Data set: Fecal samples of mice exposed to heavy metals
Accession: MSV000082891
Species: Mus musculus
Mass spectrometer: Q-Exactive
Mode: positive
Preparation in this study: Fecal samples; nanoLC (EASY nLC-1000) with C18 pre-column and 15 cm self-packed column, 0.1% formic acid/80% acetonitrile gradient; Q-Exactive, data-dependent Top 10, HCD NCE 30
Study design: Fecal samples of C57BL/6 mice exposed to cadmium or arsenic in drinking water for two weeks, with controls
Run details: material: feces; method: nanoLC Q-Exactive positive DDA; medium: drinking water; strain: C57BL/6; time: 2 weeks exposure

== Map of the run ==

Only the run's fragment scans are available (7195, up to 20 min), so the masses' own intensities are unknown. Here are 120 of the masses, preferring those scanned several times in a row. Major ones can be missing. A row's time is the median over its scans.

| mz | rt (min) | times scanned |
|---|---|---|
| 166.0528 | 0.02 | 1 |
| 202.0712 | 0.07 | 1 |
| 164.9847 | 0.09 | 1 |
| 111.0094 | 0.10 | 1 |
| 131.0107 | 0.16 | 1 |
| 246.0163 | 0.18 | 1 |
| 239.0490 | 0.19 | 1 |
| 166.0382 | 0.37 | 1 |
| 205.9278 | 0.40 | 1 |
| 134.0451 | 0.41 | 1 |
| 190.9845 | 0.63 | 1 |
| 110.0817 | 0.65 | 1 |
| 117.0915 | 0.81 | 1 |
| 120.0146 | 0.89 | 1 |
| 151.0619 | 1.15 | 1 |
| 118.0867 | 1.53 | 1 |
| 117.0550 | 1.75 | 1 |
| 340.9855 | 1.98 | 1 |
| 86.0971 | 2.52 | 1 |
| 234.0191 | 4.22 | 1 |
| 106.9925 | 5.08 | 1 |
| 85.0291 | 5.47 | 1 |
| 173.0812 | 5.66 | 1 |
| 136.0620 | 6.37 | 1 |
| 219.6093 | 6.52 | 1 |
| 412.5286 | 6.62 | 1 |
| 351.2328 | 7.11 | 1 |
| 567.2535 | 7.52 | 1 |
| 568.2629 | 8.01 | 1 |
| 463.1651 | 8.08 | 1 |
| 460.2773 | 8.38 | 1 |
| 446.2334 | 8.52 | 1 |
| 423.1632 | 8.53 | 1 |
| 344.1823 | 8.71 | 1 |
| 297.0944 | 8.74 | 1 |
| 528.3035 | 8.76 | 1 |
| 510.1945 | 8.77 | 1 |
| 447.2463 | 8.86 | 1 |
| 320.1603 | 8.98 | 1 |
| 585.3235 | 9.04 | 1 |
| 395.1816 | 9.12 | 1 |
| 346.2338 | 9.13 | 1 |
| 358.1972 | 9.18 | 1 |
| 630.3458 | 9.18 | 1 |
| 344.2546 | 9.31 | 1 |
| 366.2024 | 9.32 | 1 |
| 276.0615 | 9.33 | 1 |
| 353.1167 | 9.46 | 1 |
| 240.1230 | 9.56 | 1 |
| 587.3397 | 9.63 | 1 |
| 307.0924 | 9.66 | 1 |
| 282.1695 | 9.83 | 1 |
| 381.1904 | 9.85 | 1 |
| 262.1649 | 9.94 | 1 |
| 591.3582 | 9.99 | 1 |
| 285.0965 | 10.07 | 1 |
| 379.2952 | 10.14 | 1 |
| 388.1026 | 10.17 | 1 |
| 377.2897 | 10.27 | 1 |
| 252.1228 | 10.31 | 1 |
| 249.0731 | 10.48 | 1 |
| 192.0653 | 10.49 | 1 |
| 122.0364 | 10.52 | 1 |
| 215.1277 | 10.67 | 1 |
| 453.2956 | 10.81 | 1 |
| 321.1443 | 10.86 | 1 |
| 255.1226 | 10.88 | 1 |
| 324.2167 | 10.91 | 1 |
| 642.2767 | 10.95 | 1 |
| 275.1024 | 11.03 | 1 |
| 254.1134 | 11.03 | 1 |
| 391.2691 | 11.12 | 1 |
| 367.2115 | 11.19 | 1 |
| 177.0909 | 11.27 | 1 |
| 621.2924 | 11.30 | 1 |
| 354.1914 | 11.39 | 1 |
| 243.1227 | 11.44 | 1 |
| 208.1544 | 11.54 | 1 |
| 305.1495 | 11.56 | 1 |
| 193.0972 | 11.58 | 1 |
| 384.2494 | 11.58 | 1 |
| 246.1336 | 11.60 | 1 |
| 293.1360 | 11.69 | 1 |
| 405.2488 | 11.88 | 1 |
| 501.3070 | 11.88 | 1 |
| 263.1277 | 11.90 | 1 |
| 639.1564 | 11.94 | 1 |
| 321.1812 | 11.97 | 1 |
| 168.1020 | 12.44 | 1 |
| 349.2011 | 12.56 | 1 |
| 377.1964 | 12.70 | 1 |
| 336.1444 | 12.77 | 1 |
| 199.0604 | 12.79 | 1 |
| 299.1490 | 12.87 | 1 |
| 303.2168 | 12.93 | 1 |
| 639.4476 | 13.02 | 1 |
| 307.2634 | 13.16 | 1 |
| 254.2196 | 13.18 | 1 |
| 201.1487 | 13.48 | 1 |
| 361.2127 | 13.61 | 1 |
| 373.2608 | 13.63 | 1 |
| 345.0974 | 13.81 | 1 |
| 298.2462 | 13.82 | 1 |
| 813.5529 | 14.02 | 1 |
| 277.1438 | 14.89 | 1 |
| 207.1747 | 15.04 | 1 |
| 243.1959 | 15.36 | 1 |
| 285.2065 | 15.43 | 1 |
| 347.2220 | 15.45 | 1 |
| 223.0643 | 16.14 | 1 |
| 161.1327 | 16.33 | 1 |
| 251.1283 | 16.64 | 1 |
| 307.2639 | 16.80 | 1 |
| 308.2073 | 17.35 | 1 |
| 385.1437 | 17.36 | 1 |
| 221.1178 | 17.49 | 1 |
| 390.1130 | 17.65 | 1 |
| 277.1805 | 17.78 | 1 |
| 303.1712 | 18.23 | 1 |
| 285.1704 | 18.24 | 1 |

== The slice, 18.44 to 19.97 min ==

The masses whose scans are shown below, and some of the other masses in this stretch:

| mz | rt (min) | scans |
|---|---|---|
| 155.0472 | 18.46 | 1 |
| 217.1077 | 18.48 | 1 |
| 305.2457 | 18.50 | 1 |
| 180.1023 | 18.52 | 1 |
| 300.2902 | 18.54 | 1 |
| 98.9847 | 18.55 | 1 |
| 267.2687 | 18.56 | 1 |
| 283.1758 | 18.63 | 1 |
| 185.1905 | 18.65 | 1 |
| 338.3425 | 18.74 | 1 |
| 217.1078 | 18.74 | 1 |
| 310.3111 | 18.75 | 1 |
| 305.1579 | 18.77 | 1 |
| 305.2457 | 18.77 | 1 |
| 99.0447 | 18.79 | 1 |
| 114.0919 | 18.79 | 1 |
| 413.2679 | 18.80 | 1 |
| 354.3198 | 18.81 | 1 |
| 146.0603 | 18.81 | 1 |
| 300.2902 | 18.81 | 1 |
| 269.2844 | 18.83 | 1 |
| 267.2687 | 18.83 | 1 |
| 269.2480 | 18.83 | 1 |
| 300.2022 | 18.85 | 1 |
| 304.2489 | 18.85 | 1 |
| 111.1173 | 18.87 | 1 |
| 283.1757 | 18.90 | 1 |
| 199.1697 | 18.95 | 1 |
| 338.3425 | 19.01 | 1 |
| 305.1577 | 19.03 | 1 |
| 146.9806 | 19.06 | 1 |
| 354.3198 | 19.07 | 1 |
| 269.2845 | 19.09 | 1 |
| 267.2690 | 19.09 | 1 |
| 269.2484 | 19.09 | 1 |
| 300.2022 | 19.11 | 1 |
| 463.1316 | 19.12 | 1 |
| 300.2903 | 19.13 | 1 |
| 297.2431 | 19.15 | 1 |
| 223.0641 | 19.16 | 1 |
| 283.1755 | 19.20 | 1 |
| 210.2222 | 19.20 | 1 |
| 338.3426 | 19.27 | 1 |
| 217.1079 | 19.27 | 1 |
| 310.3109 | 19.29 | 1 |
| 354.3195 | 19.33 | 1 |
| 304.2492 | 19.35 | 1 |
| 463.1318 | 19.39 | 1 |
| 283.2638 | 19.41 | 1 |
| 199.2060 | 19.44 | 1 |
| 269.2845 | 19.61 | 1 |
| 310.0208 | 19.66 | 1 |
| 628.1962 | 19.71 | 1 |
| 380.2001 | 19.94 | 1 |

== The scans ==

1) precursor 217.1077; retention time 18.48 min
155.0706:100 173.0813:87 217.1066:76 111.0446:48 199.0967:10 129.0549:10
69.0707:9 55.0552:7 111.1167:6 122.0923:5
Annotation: Tentatively Lactone G (AA-DEG), O=C1CCCCC(=O)OCCOCCO1 (C10H16O5, [M+H]+).
Structure candidates, most likely first:
Lactone G (AA-DEG), O=C1CCCCC(=O)OCCOCCO1 as [M+H]+ (0.66)
bis(2-hydroxyethyl) hexanedioate, O=C(CCCCC(=O)OCCO)OCCO as [M+H-H2O]+ (0.07)
6-[2-(2-hydroxyethoxy)ethoxy]-6-oxohexanoic acid, O=C(O)CCCCC(=O)OCCOCCO as [M+H-H2O]+ (0.06)
something else (0.21)

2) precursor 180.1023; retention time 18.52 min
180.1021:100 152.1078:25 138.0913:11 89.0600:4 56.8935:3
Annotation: Likely formula C10H13NO2 ([M+H]+, ion C10H14NO2+).
Structure candidates for C10H13NO2 [M+H]+, most likely first:
fusaric acid, CCCCc1ccc(C(=O)O)nc1 (0.48)
2-propan-2-yl-6,7-dihydro-4H-1,3-benzoxazol-5-one, CC(C)c1nc2c(o1)CCC(=O)C2 (0.04)
4-cyclohexyl-1,3-oxazole-5-carbaldehyde, O=Cc1ocnc1C1CCCCC1 (0.04)
something else (0.44)

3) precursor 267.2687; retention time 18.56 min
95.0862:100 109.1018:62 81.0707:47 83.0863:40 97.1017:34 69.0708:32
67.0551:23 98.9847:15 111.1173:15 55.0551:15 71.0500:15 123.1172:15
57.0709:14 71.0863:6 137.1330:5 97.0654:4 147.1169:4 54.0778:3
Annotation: Tentatively the lipid FOH 18:2 (C18H34O, [M+H]+).

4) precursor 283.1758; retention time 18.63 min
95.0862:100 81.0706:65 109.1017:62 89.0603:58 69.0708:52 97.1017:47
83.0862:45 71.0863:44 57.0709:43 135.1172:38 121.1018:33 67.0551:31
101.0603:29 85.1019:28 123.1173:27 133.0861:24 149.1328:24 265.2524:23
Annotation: Likely formula C12H26O7 ([M+H]+, ion C12H27O7+).
Structure candidates for C12H26O7 [M+H]+, most likely first:
Hexaethylene glycol, OCCOCCOCCOCCOCCOCCO (0.29)
something else (0.71)

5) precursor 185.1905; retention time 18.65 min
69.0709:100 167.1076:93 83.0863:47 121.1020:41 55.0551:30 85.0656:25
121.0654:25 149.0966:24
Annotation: Best ion formula, uncertain: C12H25O+.

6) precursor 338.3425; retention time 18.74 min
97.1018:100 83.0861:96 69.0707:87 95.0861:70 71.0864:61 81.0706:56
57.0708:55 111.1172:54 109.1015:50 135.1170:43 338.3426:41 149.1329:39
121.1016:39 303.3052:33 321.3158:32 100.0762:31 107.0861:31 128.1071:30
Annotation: Losses from the precursor: NH3 to 321.3158, H2O + NH3 to 303.3052. Likely formula C22H43NO ([M+H]+, ion C22H44NO+).

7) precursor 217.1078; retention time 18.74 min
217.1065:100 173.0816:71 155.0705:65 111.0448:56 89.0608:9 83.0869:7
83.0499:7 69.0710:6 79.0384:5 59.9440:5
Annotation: Tentatively Lactone G (AA-DEG), O=C1CCCCC(=O)OCCOCCO1 (C10H16O5, [M+H]+).
Structure candidates, most likely first:
Lactone G (AA-DEG), O=C1CCCCC(=O)OCCOCCO1 as [M+H]+ (0.66)
bis(2-hydroxyethyl) hexanedioate, O=C(CCCCC(=O)OCCO)OCCO as [M+H-H2O]+ (0.07)
6-[2-(2-hydroxyethoxy)ethoxy]-6-oxohexanoic acid, O=C(O)CCCCC(=O)OCCOCCO as [M+H-H2O]+ (0.06)
something else (0.21)

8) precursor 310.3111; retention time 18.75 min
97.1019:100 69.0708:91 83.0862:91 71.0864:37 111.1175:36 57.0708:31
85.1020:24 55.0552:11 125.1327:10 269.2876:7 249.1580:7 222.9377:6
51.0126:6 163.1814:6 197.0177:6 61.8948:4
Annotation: Ion formula C20H40NO+; adduct and structure open.

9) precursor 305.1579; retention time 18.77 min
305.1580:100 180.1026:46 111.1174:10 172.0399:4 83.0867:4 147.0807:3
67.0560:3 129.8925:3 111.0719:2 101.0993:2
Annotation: Best ion formula, uncertain: C12H26NaO7+. Another ion of the same compound would help confirm this.

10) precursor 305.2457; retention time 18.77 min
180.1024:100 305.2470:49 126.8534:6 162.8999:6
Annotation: Ion formula C18H34NaO2+; adduct and structure open. Another ion of the same compound would help confirm this.

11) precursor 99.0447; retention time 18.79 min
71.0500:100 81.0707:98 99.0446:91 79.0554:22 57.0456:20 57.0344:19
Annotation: Losses from the precursor: CO to 71.0500, C2H2O to 57.0344. Best ion formula, uncertain: C5H7O2+. A better scan would help confirm this.

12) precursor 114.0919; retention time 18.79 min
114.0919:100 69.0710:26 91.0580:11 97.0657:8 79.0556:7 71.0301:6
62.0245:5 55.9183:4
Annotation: Losses from the precursor: NH3 to 97.0657, H2O + NH3 to 79.0556, CH3NO to 69.0710. Ion formula C6H12NO+; adduct and structure open. A better scan would help confirm this.

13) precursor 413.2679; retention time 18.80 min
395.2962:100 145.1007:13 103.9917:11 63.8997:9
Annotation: Best ion formula, uncertain: C24H38NaO4+. A better scan would help confirm this.

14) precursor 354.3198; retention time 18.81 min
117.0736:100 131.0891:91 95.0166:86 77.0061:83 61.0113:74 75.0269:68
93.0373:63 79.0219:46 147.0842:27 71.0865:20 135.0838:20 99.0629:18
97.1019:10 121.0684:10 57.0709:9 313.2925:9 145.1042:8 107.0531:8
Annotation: Fragments with one fitting formula: 97.1019 C7H13+, 71.0865 C5H11+, 57.0709 C4H9+.

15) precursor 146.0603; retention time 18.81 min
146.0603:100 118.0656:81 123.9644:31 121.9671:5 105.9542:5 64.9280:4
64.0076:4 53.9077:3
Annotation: Losses from the precursor: CO to 118.0656. Ion formula C9H8NO+; adduct and structure open. A better scan would help confirm this.

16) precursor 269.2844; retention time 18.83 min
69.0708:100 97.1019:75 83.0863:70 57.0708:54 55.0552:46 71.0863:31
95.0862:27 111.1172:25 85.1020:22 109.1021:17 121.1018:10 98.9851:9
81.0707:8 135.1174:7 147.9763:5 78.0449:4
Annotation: Tentatively the lipid FOH 18:1 (C18H36O, [M+H]+).

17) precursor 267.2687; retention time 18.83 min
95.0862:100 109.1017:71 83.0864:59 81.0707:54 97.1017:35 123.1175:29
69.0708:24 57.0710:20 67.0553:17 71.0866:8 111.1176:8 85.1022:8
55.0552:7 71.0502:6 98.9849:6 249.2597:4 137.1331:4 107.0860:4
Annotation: Tentatively the lipid FOH 18:2 (C18H34O, [M+H]+).

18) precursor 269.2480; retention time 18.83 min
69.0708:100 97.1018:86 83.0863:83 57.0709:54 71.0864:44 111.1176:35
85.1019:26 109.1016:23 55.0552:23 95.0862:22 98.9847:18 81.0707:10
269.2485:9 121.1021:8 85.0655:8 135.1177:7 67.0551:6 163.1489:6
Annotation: Ion formula C17H33O2+; adduct and structure open.

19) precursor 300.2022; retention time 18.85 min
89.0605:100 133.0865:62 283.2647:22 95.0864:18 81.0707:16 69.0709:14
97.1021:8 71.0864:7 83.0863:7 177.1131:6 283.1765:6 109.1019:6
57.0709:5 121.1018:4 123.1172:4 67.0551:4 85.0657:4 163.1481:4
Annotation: Likely Hexaethylene glycol, OCCOCCOCCOCCOCCOCCO (C12H26O7, [M+NH4]+). Class: Organooxygen compounds.
Structure candidates for C12H26O7 [M+NH4]+, most likely first:
Hexaethylene glycol, OCCOCCOCCOCCOCCOCCO (0.90)
something else (0.10)

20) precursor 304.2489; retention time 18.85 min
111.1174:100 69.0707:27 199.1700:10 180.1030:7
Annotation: Likely 2,2,4-Trimethyl-1,3-pentadienol diisobutyrate, CC(C)C(=O)OCC(C)(C)C(OC(=O)C(C)C)C(C)C (C16H30O4, [M+NH4]+). Class: Carboxylic acids and derivatives.
Structure candidates for C16H30O4 [M+NH4]+, most likely first:
2,2,4-Trimethyl-1,3-pentadienol diisobutyrate, CC(C)C(=O)OCC(C)(C)C(OC(=O)C(C)C)C(C)C (0.86)
(3-butanoyloxy-2,2,4-trimethylpentyl) butanoate, CCCC(=O)OCC(C)(C)C(OC(=O)CCC)C(C)C (0.04)
something else (0.10)

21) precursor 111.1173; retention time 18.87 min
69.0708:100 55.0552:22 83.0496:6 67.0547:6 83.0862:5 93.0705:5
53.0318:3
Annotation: Ion formula C8H15+; adduct and structure open. Possibly formed in the source.

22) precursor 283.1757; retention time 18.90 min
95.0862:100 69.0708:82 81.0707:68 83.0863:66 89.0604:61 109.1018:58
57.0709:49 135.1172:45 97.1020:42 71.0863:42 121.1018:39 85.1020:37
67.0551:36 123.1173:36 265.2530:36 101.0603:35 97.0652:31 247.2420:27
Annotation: Likely formula C12H26O7 ([M+H]+, ion C12H27O7+).
Structure candidates for C12H26O7 [M+H]+, most likely first:
Hexaethylene glycol, OCCOCCOCCOCCOCCOCCO (0.29)
something else (0.71)

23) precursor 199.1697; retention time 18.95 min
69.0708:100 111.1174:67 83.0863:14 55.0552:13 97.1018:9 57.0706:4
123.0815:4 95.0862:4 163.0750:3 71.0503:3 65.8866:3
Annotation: Likely formula C12H22O2 ([M+H]+, ion C12H23O2+).

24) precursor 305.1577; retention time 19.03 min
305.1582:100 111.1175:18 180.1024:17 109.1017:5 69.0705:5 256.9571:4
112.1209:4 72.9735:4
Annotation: Best ion formula, uncertain: C12H26NaO7+. Another ion of the same compound would help confirm this.

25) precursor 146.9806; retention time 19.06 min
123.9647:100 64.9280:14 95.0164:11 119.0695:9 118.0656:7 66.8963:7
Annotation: Reads as inorganic or metal-containing ion.

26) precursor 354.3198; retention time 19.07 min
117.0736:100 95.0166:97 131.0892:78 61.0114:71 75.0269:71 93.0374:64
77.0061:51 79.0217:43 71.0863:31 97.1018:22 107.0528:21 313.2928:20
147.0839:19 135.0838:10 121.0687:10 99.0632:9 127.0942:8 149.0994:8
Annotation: Fragments with one fitting formula: 97.1018 C7H13+, 71.0863 C5H11+.

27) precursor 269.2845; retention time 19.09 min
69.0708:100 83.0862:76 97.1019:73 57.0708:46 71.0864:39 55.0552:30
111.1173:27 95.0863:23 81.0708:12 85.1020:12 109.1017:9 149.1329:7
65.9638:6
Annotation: Tentatively the lipid FOH 18:1 (C18H36O, [M+H]+).

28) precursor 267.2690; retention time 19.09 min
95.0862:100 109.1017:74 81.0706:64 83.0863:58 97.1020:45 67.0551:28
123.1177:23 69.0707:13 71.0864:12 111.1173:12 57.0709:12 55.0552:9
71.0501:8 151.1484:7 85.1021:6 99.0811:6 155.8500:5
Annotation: Tentatively the lipid FOH 18:2 (C18H34O, [M+H]+).

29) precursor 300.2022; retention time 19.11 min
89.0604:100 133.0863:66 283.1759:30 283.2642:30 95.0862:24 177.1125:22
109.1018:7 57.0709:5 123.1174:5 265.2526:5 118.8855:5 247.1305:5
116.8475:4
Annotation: Losses from the precursor: NH3 to 283.1759. Likely Hexaethylene glycol, OCCOCCOCCOCCOCCOCCO (C12H26O7, [M+NH4]+). Class: Organooxygen compounds.
Structure candidates for C12H26O7 [M+NH4]+, most likely first:
Hexaethylene glycol, OCCOCCOCCOCCOCCOCCO (0.89)
something else (0.11)

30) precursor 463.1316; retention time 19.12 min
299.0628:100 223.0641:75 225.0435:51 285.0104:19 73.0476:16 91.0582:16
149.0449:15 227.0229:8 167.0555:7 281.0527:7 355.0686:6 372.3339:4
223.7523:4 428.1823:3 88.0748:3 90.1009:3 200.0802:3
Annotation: Reads as siloxane background ion.

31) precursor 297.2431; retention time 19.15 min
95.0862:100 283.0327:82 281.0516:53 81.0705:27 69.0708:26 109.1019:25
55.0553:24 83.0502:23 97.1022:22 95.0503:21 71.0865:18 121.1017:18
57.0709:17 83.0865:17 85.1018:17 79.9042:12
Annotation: Ion formula C18H33O3+; adduct and structure open. A better scan would help confirm this.

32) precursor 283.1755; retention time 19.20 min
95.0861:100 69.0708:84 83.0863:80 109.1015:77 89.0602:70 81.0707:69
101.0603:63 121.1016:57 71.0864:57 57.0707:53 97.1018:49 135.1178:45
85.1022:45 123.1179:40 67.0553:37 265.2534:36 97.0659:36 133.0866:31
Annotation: Likely formula C12H26O7 ([M+H]+, ion C12H27O7+).
Structure candidates for C12H26O7 [M+H]+, most likely first:
Hexaethylene glycol, OCCOCCOCCOCCOCCOCCO (0.29)
something else (0.71)

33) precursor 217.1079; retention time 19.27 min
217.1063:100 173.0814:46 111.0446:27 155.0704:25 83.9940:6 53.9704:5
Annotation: Ranked ion formulas (unconfirmed): C10H17O5+, score 0.64. If right, neutral C10H16O5, [M+H]+.

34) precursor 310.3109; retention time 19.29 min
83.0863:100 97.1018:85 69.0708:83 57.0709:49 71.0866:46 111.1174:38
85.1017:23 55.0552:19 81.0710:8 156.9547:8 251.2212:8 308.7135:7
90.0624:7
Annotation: Ion formula C20H40NO+; adduct and structure open.

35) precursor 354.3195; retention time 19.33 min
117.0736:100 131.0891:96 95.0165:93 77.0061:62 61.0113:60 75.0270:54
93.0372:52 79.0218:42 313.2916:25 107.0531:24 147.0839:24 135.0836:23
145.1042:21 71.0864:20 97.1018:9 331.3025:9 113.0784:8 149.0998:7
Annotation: Fragments with one fitting formula: 97.1018 C7H13+, 71.0864 C5H11+.

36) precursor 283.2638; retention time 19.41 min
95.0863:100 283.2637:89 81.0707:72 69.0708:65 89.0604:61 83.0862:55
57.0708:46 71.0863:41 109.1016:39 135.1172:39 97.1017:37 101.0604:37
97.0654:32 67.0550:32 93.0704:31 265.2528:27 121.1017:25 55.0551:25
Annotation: Likely formula C18H34O2 ([M+H]+, ion C18H35O2+).

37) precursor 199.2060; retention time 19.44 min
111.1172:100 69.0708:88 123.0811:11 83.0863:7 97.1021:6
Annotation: Likely formula C13H26O ([M+H]+, ion C13H27O+).

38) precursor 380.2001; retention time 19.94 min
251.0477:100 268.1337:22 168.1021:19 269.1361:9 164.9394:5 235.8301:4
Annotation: Tentatively 2-Ethylhexyl diphenyl phosphate, CCCCC(CC)COP(=O)(Oc1ccccc1)Oc1ccccc1 (C20H27O4P, [M+NH4]+).

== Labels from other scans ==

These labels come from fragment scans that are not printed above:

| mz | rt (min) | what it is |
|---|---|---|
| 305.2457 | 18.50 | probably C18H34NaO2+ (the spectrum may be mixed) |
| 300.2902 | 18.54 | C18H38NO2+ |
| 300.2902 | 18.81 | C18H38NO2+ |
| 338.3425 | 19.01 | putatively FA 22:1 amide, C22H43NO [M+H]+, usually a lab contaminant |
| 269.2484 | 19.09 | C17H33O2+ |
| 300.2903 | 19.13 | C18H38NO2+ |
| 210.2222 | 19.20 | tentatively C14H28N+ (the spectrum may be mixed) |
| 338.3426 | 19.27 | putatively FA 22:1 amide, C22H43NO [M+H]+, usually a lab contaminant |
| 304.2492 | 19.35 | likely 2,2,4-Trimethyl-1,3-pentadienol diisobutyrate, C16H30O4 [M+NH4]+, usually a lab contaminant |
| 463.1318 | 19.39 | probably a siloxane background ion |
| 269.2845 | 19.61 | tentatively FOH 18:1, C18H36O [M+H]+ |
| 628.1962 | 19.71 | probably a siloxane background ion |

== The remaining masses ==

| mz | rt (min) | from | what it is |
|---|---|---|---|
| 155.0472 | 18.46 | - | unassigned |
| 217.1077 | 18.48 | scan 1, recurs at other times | tentatively Lactone G (AA-DEG), C10H16O5 [M+H]+, usually a lab contaminant (perhaps background, or a peak's tail) |
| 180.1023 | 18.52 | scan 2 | probably C10H13NO2 [M+H]+ |
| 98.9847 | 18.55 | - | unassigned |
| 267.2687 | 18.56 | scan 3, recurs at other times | tentatively FOH 18:2, C18H34O [M+H]+ (perhaps background, or a peak's tail) |
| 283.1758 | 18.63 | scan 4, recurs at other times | probably C12H26O7 [M+H]+ (perhaps background, or a peak's tail) |
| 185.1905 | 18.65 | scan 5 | tentatively C12H25O+ |
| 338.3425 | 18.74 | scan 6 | probably C22H43NO [M+H]+ |
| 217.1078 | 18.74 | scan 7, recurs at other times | tentatively Lactone G (AA-DEG), C10H16O5 [M+H]+, usually a lab contaminant (perhaps background, or a peak's tail) |
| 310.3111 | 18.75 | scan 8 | C20H40NO+ |
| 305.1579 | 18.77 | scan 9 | tentatively C12H26NaO7+ |
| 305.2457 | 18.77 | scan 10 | probably C18H34NaO2+ |
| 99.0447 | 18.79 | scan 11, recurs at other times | tentatively C5H7O2+ (perhaps background, or a peak's tail) |
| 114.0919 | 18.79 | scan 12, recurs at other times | probably C6H12NO+ (perhaps background, or a peak's tail) |
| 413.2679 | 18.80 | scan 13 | tentatively C24H38NaO4+ |
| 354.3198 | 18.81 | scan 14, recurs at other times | unassigned (perhaps background, or a peak's tail) |
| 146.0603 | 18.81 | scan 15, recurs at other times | probably C9H8NO+ (perhaps background, or a peak's tail) |
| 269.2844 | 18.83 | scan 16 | tentatively FOH 18:1, C18H36O [M+H]+ |
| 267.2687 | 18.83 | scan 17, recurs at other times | tentatively FOH 18:2, C18H34O [M+H]+ (perhaps background, or a peak's tail) |
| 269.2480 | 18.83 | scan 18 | C17H33O2+ |
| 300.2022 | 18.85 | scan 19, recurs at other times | likely Hexaethylene glycol, C12H26O7 [M+NH4]+, usually a lab contaminant (perhaps background, or a peak's tail) |
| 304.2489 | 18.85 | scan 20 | likely 2,2,4-Trimethyl-1,3-pentadienol diisobutyrate, C16H30O4 [M+NH4]+, usually a lab contaminant |
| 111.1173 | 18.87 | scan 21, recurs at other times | C8H15+ (perhaps background, or a peak's tail) |
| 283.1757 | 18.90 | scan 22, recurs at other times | probably C12H26O7 [M+H]+ (perhaps background, or a peak's tail) |
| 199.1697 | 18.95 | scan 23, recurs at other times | probably C12H22O2 [M+H]+ (perhaps background, or a peak's tail) |
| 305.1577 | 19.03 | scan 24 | tentatively C12H26NaO7+ |
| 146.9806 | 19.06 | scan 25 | probably an inorganic or metal-containing ion |
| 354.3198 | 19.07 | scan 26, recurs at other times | unassigned (perhaps background, or a peak's tail) |
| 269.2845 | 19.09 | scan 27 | tentatively FOH 18:1, C18H36O [M+H]+ |
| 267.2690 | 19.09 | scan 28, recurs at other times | tentatively FOH 18:2, C18H34O [M+H]+ (perhaps background, or a peak's tail) |
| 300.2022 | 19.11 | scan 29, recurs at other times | likely Hexaethylene glycol, C12H26O7 [M+NH4]+, usually a lab contaminant (perhaps background, or a peak's tail) |
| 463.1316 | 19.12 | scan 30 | probably a siloxane background ion |
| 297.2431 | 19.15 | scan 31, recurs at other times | probably C18H33O3+ (perhaps background, or a peak's tail) |
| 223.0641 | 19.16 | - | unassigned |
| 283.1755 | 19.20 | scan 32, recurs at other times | probably C12H26O7 [M+H]+ (perhaps background, or a peak's tail) |
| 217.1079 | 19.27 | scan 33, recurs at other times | unassigned (perhaps background, or a peak's tail) |
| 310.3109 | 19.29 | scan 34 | C20H40NO+ |
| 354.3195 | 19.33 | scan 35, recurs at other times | unassigned (perhaps background, or a peak's tail) |
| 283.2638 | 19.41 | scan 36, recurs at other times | probably C18H34O2 [M+H]+ (perhaps background, or a peak's tail) |
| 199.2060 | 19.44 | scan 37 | probably C13H26O [M+H]+ |
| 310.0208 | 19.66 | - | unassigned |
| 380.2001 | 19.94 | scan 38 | tentatively 2-Ethylhexyl diphenyl phosphate, C20H27O4P [M+NH4]+, usually a lab contaminant |